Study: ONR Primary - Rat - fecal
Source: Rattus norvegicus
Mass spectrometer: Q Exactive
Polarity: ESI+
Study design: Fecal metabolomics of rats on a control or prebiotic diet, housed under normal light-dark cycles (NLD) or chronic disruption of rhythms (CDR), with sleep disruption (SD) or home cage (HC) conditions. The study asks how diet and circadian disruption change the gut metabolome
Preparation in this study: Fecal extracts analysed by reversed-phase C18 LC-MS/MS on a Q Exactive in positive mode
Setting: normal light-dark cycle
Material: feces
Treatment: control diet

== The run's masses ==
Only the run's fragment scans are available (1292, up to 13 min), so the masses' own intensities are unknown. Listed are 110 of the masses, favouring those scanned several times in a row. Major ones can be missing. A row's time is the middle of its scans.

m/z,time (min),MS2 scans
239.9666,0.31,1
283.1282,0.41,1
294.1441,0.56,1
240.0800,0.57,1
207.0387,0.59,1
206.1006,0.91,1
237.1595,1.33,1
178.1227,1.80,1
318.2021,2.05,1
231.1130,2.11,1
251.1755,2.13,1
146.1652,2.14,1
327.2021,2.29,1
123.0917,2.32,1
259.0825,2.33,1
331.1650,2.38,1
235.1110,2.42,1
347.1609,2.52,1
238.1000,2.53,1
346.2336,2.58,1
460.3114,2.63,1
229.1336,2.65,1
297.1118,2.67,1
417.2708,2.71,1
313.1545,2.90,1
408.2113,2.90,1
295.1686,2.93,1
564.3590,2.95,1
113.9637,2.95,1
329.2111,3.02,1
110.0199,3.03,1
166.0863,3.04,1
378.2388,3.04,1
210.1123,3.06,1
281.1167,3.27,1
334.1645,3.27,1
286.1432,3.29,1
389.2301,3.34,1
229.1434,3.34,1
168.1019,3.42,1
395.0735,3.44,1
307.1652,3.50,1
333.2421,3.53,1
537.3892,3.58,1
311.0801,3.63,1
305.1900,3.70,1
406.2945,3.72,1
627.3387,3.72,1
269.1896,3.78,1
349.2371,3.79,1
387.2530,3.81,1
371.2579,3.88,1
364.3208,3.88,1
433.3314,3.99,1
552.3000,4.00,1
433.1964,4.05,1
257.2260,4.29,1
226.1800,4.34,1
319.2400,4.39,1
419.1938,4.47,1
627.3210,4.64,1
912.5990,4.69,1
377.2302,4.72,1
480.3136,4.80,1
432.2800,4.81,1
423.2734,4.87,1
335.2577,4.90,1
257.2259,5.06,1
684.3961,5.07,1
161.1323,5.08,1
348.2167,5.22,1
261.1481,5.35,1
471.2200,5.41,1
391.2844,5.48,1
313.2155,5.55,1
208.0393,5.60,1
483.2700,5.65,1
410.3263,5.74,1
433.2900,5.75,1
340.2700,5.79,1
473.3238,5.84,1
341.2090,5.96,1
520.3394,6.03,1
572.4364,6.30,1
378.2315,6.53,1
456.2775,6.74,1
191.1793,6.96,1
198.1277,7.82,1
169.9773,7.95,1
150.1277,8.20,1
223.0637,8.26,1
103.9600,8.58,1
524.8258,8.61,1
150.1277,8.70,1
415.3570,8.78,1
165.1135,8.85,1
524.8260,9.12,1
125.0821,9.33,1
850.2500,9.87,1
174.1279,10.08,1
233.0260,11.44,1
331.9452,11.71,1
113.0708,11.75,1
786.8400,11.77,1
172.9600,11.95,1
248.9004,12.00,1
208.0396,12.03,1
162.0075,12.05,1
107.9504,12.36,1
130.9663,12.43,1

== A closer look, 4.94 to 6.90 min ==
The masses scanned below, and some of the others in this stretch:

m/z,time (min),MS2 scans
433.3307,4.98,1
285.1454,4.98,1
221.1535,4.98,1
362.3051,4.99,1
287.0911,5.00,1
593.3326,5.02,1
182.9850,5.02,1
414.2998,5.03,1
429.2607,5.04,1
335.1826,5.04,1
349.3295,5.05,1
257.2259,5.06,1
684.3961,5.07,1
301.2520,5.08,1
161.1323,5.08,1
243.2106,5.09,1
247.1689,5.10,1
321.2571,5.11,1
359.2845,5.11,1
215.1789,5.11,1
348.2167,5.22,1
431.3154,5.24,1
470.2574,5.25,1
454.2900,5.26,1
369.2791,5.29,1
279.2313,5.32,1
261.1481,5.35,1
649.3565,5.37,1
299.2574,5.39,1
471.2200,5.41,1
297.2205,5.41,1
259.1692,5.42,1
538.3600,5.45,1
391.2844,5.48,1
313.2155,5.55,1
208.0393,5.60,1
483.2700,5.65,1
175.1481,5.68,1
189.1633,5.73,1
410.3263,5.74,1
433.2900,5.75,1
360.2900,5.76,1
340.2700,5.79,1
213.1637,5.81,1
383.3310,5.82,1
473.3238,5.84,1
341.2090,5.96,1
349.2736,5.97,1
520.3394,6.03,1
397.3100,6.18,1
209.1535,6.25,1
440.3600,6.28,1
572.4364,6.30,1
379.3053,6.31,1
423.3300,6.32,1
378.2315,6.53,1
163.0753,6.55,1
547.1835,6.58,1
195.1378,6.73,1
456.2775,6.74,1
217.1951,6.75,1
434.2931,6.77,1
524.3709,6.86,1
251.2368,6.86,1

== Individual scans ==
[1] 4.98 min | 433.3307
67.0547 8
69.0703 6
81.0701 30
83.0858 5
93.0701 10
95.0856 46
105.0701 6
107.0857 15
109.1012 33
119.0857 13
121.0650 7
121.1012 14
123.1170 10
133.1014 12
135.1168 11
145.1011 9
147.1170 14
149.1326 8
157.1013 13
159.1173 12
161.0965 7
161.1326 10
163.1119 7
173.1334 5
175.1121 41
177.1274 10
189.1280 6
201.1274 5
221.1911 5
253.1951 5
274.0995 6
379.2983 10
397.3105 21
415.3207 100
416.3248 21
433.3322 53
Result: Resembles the [M+H]+ spectrum of 7-Oxocholesterol (CC(C)CCCC(C)C1CCC2C3C(=O)C=C4CC(O)CCC4(C)C3CCC12C, m/z 401.3414); the precursor differs by +O2. That gives C27H44O4 ([M+H]+). Probably two more oxygens; the site is not known. The scaffold is a hypothesis.
Fragment ions:
  67.0547 C5H7+
  69.0703 C5H9+
  81.0701 C6H9+
  83.0858 C6H11+
  93.0701 C7H9+
  95.0856 C7H11+
  105.0701 C8H9+
  107.0857 C8H11+
  109.1012 C8H13+
  119.0857 C9H11+
  121.1012 C9H13+
  123.1170 C9H15+
  133.1014 C10H13+
  135.1168 C10H15+
  145.1011 C11H13+
  147.1170 C11H15+
  149.1326 C11H17+
  157.1013 C12H13+
  159.1173 C12H15+
  161.0965 C11H13O+
  163.1119 C11H15O+
  173.1334 C13H17+
  175.1121 C12H15O+
  177.1274 C12H17O+
  189.1280 C13H17O+
  201.1274 C14H17O+
  397.3105 C27H41O2+ (loss of 2 H2O)
  415.3207 C27H43O3+ (loss of H2O)
  433.3322 C27H45O4+ (precursor)

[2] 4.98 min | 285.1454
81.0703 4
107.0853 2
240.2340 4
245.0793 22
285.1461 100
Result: Best ion formula, uncertain: C16H22NaO3+. This ion alone may not settle the call.

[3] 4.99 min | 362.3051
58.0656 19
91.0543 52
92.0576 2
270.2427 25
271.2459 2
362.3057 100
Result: Likely C[N+](C)(CCCCCCCCCCCCCC(=O)O)Cc1ccccc1 or a close isomer (C23H40NO2, [M]+). Estimated probability 0.77. Class: Benzene and substituted derivatives.
Fragment ions:
  58.0656 C3H8N+
  91.0543 C7H7+
  270.2427 C16H32NO2+ (loss of C7H8)
  362.3057 C23H40NO2+ (precursor)

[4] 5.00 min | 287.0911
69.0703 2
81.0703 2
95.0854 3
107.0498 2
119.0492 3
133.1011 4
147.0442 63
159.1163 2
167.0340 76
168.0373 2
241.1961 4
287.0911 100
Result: Likely Sakuranetin, COc1cc(O)c2c(c1)OC(c1ccc(O)cc1)CC2=O (C16H14O5, [M+H]+). Estimated probability 0.73. Class: Flavonoids.
Chance of each structure for C16H14O5 [M+H]+:
  Sakuranetin, COc1cc(O)c2c(c1)OC(c1ccc(O)cc1)CC2=O 0.73
  not listed 0.27
Fragment ions:
  119.0492 C8H7O+
  147.0442 C9H7O2+
  167.0340 C8H7O4+
  287.0911 C16H15O5+ (precursor)

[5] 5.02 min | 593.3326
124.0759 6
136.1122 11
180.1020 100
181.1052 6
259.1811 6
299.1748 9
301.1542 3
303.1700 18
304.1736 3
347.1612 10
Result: [M+H]+ of C33H44N4O6; best candidate, uncertain: Urobilinogen, CCC1=C(C)C(Cc2[nH]c(Cc3[nH]c(CC4NC(=O)C(C)=C4CC)c(C)c3CCC(=O)O)c(CCC(=O)O)c2C)NC1=O. Estimated probability 0.61.
Chance of each structure for C33H44N4O6 [M+H]+:
  Urobilinogen, CCC1=C(C)C(Cc2[nH]c(Cc3[nH]c(CC4NC(=O)C(C)=C4CC)c(C)c3CCC(=O)O)c(CCC(=O)O)c2C)NC1=O 0.61
  CCC1=C(C)C(Cc2[nH]c(Cc3[nH]c(CC4NC(=O)C(CC)=C4C)c(C)c3CCC(=O)O)c(CCC(=O)O)c2C)NC1=O 0.08
  not listed 0.31
Fragment ions:
  124.0759 C7H10NO+
  136.1122 C9H14N+
  180.1020 C10H14NO2+
  259.1811 C16H23N2O+
  299.1748 C18H23N2O2+
  303.1700 C17H23N2O3+
  347.1612 C18H23N2O5+

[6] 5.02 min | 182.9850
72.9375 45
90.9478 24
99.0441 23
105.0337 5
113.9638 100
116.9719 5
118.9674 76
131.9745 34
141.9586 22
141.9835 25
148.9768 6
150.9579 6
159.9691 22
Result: Reads as inorganic or metal-containing ion. Estimated probability 0.80.

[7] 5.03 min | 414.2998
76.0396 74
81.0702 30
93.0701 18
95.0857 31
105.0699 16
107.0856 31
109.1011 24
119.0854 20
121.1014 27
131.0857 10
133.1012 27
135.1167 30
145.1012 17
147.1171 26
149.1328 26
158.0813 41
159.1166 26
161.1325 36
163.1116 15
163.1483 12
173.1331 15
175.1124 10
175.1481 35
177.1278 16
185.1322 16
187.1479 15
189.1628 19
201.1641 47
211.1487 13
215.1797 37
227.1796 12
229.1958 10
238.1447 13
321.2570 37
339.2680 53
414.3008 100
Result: Ion formula C26H40NO3+; adduct and structure open. Estimated probability 1.00.
Fragment ions:
  76.0396 C2H6NO2+
  81.0702 C6H9+
  93.0701 C7H9+
  95.0857 C7H11+
  105.0699 C8H9+
  107.0856 C8H11+
  109.1011 C8H13+
  119.0854 C9H11+
  121.1014 C9H13+
  131.0857 C10H11+
  133.1012 C10H13+
  135.1167 C10H15+
  145.1012 C11H13+
  147.1171 C11H15+
  149.1328 C11H17+
  158.0813 C7H12NO3+
  159.1166 C12H15+
  161.1325 C12H17+
  163.1116 C11H15O+
  163.1483 C12H19+
  173.1331 C13H17+
  175.1124 C12H15O+
  175.1481 C13H19+
  177.1278 C12H17O+
  185.1322 C14H17+
  187.1479 C14H19+
  201.1641 C15H21+
  211.1487 C16H19+
  215.1797 C16H23+
  227.1796 C17H23+
  229.1958 C17H25+
  238.1447 C13H20NO3+
  321.2570 C24H33+ (loss of C2H7NO3)
  339.2680 C24H35O+ (loss of C2H5NO2)
  414.3008 C26H40NO3+ (precursor)

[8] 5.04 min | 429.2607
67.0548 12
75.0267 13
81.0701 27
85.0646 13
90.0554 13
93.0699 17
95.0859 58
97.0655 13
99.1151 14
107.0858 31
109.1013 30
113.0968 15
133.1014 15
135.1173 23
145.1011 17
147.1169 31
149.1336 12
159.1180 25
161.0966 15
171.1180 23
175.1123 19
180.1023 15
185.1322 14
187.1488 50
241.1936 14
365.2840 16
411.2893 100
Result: Small ions: 147.1169 C11H15+, 145.1011 C11H13+, 135.1173 C10H15+, 133.1014 C10H13+, 113.0968 C7H13O+, 109.1013 C8H13+, 107.0858 C8H11+, 97.0655 C6H9O+, 95.0859 C7H11+, 93.0699 C7H9+, 90.0554 C3H8NO2+, 81.0701 C6H9+, 67.0548 C5H7+.

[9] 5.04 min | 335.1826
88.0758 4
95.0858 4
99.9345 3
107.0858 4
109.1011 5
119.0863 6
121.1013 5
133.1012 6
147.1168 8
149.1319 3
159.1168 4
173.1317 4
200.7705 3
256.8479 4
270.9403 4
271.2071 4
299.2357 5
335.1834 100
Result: Tentatively Arteether, CCOC1OC2OC3(C)CCC4C(C)CCC(C1C)C24OO3 or a related isomer (C17H28O5, [M+Na]+). Estimated probability 0.57.
Chance of each structure for C17H28O5 [M+Na]+:
  Arteether, CCOC1OC2OC3(C)CCC4C(C)CCC(C1C)C24OO3 0.33
  COC1OC2OC3(C)CCC4C(C)CCC(C1(C)C)C24OO3 0.07
  not listed 0.60
Fragment ions:
  95.0858 C7H11+
  107.0858 C8H11+
  109.1011 C8H13+
  119.0863 C9H11+
  121.1013 C9H13+
  133.1012 C10H13+
  147.1168 C11H15+
  149.1319 C11H17+
  159.1168 C12H15+
  173.1317 C13H17+
  335.1834 C17H28NaO5+ (precursor)

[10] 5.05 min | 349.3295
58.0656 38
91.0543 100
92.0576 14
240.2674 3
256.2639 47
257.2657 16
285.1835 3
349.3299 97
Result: Likely formula C23H42NO ([M]+, ion C23H42NO+). The selected precursor is its M+1 isotope peak. Estimated probability 0.73.

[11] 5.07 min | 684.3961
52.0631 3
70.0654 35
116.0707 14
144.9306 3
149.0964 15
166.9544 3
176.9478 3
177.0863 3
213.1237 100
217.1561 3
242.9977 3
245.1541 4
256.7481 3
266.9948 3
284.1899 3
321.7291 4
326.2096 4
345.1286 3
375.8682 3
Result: Small ions: 149.0964 C10H13O+, 116.0707 C5H10NO2+, 70.0654 C4H8N+. Commonly read as 70.0654 (proline immonium), though other structures fit.

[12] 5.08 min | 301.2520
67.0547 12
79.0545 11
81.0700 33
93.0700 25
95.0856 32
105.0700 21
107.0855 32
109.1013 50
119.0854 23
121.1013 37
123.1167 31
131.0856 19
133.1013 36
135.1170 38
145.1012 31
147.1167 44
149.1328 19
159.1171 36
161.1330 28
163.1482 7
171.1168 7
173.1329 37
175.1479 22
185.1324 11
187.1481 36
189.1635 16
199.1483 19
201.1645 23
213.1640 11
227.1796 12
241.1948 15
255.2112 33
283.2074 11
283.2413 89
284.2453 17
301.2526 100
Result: Level 3: related to the [M+H-H2O]+ ion of 22R-hydroxycholesterol (LMST01010086), CC(C)CCC(O)C(C)C1CCC2C3CC=C4CC(O)CCC4(C)C3CCC12C, with -C6H12 (-84.0939 Da). Ion formula C21H33O+. Treat the relationship as a lead only.
Fragment ions:
  67.0547 C5H7+
  79.0545 C6H7+
  81.0700 C6H9+
  93.0700 C7H9+
  95.0856 C7H11+
  105.0700 C8H9+
  107.0855 C8H11+
  109.1013 C8H13+
  119.0854 C9H11+
  121.1013 C9H13+
  123.1167 C9H15+
  131.0856 C10H11+
  133.1013 C10H13+
  135.1170 C10H15+
  145.1012 C11H13+
  147.1167 C11H15+
  149.1328 C11H17+
  159.1171 C12H15+
  161.1330 C12H17+
  163.1482 C12H19+
  171.1168 C13H15+
  173.1329 C13H17+
  175.1479 C13H19+
  185.1324 C14H17+
  187.1481 C14H19+
  189.1635 C14H21+
  199.1483 C15H19+
  201.1645 C15H21+
  213.1640 C16H21+ (loss of C5H12O)
  227.1796 C17H23+ (loss of C4H10O)
  241.1948 C18H25+ (loss of C3H8O)
  255.2112 C19H27+ (loss of C2H6O)
  283.2413 C21H31+ (loss of H2O)
  301.2526 C21H33O+ (precursor)

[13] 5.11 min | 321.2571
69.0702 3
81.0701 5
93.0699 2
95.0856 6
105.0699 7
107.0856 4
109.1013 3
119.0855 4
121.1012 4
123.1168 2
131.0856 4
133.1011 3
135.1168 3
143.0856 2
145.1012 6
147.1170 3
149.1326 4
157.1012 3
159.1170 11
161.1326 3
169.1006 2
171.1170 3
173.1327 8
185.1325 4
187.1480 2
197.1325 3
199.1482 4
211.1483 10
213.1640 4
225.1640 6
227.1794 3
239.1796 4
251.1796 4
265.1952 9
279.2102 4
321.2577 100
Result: Best ion formula, uncertain: C24H33+. This scan alone may not settle the call. Estimated probability 0.85.
Chance of each structure for C24H36O2 [M+H-2H2O]+:
  CC12CCC(O)CC1=CC(O)C1C2CCC2(C)C(C3=CCCC3)CCC12 0.26
  CC#CC(C)(O)C1CCC2C3CC=C4CC(O)CCC4(C)C3CCC21C 0.05
  CC12CCC(C3=CCCC3)CC1=CC(O)C1C2CCC2(C)C(O)CCC12 0.05
  C=CCC1(O)CC2C3CC=C4CC(O)CCC4(C)C3CCC2(C)C1=CC 0.03
  not listed 0.61
Fragment ions:
  69.0702 C5H9+
  81.0701 C6H9+
  93.0699 C7H9+
  95.0856 C7H11+
  105.0699 C8H9+
  107.0856 C8H11+
  109.1013 C8H13+
  119.0855 C9H11+
  121.1012 C9H13+
  123.1168 C9H15+
  131.0856 C10H11+
  133.1011 C10H13+
  135.1168 C10H15+
  143.0856 C11H11+
  145.1012 C11H13+
  147.1170 C11H15+
  149.1326 C11H17+
  157.1012 C12H13+
  159.1170 C12H15+
  161.1326 C12H17+
  169.1006 C13H13+
  171.1170 C13H15+
  173.1327 C13H17+
  185.1325 C14H17+
  187.1480 C14H19+
  197.1325 C15H17+
  199.1482 C15H19+
  211.1483 C16H19+
  213.1640 C16H21+
  225.1640 C17H21+ (loss of C7H12)
  227.1794 C17H23+ (loss of C7H10)
  239.1796 C18H23+ (loss of C6H10)
  251.1796 C19H23+ (loss of C5H10)
  265.1952 C20H25+ (loss of C4H8)
  279.2102 C21H27+ (loss of C3H6)
  321.2577 C24H33+ (precursor)

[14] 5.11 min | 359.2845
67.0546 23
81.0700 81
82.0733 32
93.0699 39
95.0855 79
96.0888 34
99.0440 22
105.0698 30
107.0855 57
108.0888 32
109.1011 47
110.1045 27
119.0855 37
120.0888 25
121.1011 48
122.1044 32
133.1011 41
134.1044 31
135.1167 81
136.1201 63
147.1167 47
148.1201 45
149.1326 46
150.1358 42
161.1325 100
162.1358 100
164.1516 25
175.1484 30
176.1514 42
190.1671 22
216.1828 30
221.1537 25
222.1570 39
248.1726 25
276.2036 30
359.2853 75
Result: Small ions: 149.1326 C11H17+, 147.1167 C11H15+, 135.1167 C10H15+, 133.1011 C10H13+, 121.1011 C9H13+, 119.0855 C9H11+, 109.1011 C8H13+, 107.0855 C8H11+, 105.0698 C8H9+, 99.0440 C5H7O2+, 95.0855 C7H11+, 93.0699 C7H9+, 81.0700 C6H9+, 67.0546 C5H7+.

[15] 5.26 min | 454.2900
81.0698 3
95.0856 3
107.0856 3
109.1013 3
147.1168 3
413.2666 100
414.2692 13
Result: Ranked ion formulas (unconfirmed): C23H40N3O6+, score 0.16.

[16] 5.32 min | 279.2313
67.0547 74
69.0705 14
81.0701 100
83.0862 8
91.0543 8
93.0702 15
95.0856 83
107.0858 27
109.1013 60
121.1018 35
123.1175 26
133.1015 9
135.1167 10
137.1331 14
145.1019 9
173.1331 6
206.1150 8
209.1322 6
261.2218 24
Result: [M+H]+ of C18H30O2. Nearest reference: FA 18:3; the fit is partial.
Fragment ions:
  67.0547 C5H7+
  69.0705 C5H9+
  81.0701 C6H9+
  93.0702 C7H9+
  95.0856 C7H11+
  109.1013 C8H13+
  121.1018 C9H13+
  123.1175 C9H15+
  137.1331 C10H17+

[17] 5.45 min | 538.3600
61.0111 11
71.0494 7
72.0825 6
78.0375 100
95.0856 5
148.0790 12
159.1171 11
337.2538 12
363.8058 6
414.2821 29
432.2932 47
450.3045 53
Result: Small ions: 159.1171 C12H15+, 95.0856 C7H11+, 71.0494 C4H7O+.

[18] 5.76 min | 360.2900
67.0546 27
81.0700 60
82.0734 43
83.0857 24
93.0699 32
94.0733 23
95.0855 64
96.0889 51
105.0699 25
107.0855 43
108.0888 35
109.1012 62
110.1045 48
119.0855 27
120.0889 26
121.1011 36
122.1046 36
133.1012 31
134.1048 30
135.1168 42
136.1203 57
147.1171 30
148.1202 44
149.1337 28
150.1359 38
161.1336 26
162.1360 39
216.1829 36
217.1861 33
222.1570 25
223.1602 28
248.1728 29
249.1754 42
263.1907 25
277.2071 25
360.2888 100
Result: Ranked ion formulas (unconfirmed): C23H38NO2+, score 0.13. Small ions: 147.1171 C11H15+, 135.1168 C10H15+, 133.1012 C10H13+, 121.1011 C9H13+, 119.0855 C9H11+, 109.1012 C8H13+, 107.0855 C8H11+, 105.0699 C8H9+, 95.0855 C7H11+, 93.0699 C7H9+, 83.0857 C6H11+, 81.0700 C6H9+, 67.0546 C5H7+.

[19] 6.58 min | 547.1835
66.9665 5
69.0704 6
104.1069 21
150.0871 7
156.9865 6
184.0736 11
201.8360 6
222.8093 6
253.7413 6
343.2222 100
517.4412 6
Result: Small ions: 104.1069 C5H14NO+, 69.0704 C5H9+. Commonly read as 104.1069 (choline), though other structures fit.

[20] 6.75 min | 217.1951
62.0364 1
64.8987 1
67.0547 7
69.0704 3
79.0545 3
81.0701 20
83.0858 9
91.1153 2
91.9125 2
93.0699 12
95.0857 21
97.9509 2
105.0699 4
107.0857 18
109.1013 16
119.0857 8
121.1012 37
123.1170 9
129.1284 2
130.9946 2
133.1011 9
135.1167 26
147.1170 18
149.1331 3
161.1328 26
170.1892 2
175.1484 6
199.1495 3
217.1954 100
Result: Ion formula C16H25+; adduct and structure open. Estimated probability 1.00.
Fragment ions:
  67.0547 C5H7+
  69.0704 C5H9+
  79.0545 C6H7+
  81.0701 C6H9+
  83.0858 C6H11+
  93.0699 C7H9+
  95.0857 C7H11+
  105.0699 C8H9+
  107.0857 C8H11+
  109.1013 C8H13+
  119.0857 C9H11+ (loss of C7H14)
  121.1012 C9H13+ (loss of C7H12)
  123.1170 C9H15+ (loss of C7H10)
  133.1011 C10H13+ (loss of C6H12)
  135.1167 C10H15+ (loss of C6H10)
  147.1170 C11H15+ (loss of C5H10)
  149.1331 C11H17+ (loss of C5H8)
  161.1328 C12H17+ (loss of C4H8)
  175.1484 C13H19+ (loss of C3H6)
  217.1954 C16H25+ (precursor)

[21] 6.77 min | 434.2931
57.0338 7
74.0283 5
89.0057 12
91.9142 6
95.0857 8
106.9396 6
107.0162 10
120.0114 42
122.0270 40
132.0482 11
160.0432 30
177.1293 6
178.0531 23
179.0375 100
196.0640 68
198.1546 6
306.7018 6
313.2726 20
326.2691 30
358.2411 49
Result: Likely formula C22H43NO5S ([M+H]+, ion C22H44NO5S+). Estimated probability 0.97. Class: Carboxylic acids and derivatives.
Chance of each structure for C22H43NO5S [M+H]+:
  CCCCCCCCCCCCCCCC(=O)NC(CSCC(O)CO)C(=O)O 0.50
  CCCCCCCCCCCCCCCC(=O)NC(CSC(CO)CO)C(=O)O 0.09
  not listed 0.41
Fragment ions:
  57.0338 C3H5O+
  89.0057 C3H5OS+
  95.0857 C7H11+
  107.0162 C3H7O2S+
  120.0114 C3H6NO2S+
  122.0270 C3H8NO2S+
  132.0482 C5H10NOS+
  160.0432 C6H10NO2S+
  178.0531 C6H12NO3S+
  179.0375 C6H11O4S+
  196.0640 C6H14NO4S+
  326.2691 C19H36NO3+
  358.2411 C19H36NO3S+ (loss of C3H8O2)

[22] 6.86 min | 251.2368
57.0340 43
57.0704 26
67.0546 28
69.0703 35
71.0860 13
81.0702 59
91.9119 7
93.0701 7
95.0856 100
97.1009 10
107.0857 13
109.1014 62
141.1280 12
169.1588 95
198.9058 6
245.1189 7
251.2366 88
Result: Ion formula C17H31O+; adduct and structure open. Estimated probability 1.00. Class: Organooxygen compounds.
Fragment ions:
  57.0340 C3H5O+
  57.0704 C4H9+
  67.0546 C5H7+
  69.0703 C5H9+
  71.0860 C5H11+
  81.0702 C6H9+
  93.0701 C7H9+
  95.0856 C7H11+
  97.1009 C7H13+
  107.0857 C8H11+
  109.1014 C8H13+
  141.1280 C9H17O+
  169.1588 C11H21O+ (loss of C6H10)
  251.2366 C17H31O+ (precursor)

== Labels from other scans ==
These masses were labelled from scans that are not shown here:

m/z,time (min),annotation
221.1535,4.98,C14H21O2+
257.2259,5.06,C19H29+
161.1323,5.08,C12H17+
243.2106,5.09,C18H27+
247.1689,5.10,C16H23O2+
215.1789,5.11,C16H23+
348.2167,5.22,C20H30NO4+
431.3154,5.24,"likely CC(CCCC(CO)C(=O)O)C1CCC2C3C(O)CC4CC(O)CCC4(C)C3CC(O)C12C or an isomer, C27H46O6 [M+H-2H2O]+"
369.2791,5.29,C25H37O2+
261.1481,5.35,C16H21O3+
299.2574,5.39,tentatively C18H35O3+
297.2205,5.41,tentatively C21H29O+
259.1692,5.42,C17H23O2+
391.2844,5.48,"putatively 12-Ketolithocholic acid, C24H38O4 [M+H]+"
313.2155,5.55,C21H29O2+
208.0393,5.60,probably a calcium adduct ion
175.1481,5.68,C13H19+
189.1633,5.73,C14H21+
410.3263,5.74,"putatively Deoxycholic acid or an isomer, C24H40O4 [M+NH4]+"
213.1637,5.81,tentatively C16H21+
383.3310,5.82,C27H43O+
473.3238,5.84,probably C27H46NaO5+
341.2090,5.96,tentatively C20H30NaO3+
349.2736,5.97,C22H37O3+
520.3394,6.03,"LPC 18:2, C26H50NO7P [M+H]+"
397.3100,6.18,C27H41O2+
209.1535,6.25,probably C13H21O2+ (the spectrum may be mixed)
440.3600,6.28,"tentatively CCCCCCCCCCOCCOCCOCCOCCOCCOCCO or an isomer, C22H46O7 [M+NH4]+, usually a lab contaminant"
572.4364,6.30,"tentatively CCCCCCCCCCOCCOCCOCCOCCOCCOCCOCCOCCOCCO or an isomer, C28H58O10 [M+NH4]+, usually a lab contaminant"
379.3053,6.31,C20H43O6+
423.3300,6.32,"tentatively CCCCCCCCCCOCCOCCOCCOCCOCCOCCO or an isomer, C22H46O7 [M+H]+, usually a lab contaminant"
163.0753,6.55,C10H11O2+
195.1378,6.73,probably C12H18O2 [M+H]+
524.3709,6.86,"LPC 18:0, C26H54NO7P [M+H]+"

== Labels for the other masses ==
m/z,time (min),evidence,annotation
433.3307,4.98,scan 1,probably C27H44O4 [M+H]+
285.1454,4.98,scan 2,tentatively C16H22NaO3+
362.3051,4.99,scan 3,"likely C[N+](C)(CCCCCCCCCCCCCC(=O)O)Cc1ccccc1 or an isomer, C23H40NO2 [M]+"
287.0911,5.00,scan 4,"likely Sakuranetin, C16H14O5 [M+H]+"
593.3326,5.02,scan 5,"tentatively Urobilinogen, C33H44N4O6 [M+H]+"
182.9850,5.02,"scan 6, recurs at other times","probably an inorganic or metal-containing ion (perhaps background, or a peak's tail)"
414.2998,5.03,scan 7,C26H40NO3+
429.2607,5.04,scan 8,no label
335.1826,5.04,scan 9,"tentatively Arteether or an isomer, C17H28O5 [M+Na]+"
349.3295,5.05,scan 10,perhaps an isotope peak of C23H42NO+
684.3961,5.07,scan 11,no label
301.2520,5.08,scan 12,C21H33O+
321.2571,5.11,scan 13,tentatively C24H33+
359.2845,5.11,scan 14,no label
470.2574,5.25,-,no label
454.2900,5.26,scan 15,no label
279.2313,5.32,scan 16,"tentatively FA 18:3 or an isomer, C18H30O2 [M+H]+"
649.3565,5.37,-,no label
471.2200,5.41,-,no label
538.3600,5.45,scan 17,no label
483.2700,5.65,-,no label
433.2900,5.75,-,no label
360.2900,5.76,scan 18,no label
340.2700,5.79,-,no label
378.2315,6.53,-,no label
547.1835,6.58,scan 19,no label
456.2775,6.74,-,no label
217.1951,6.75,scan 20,C16H25+
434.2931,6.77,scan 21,probably C22H43NO5S [M+H]+
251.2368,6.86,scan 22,C17H31O+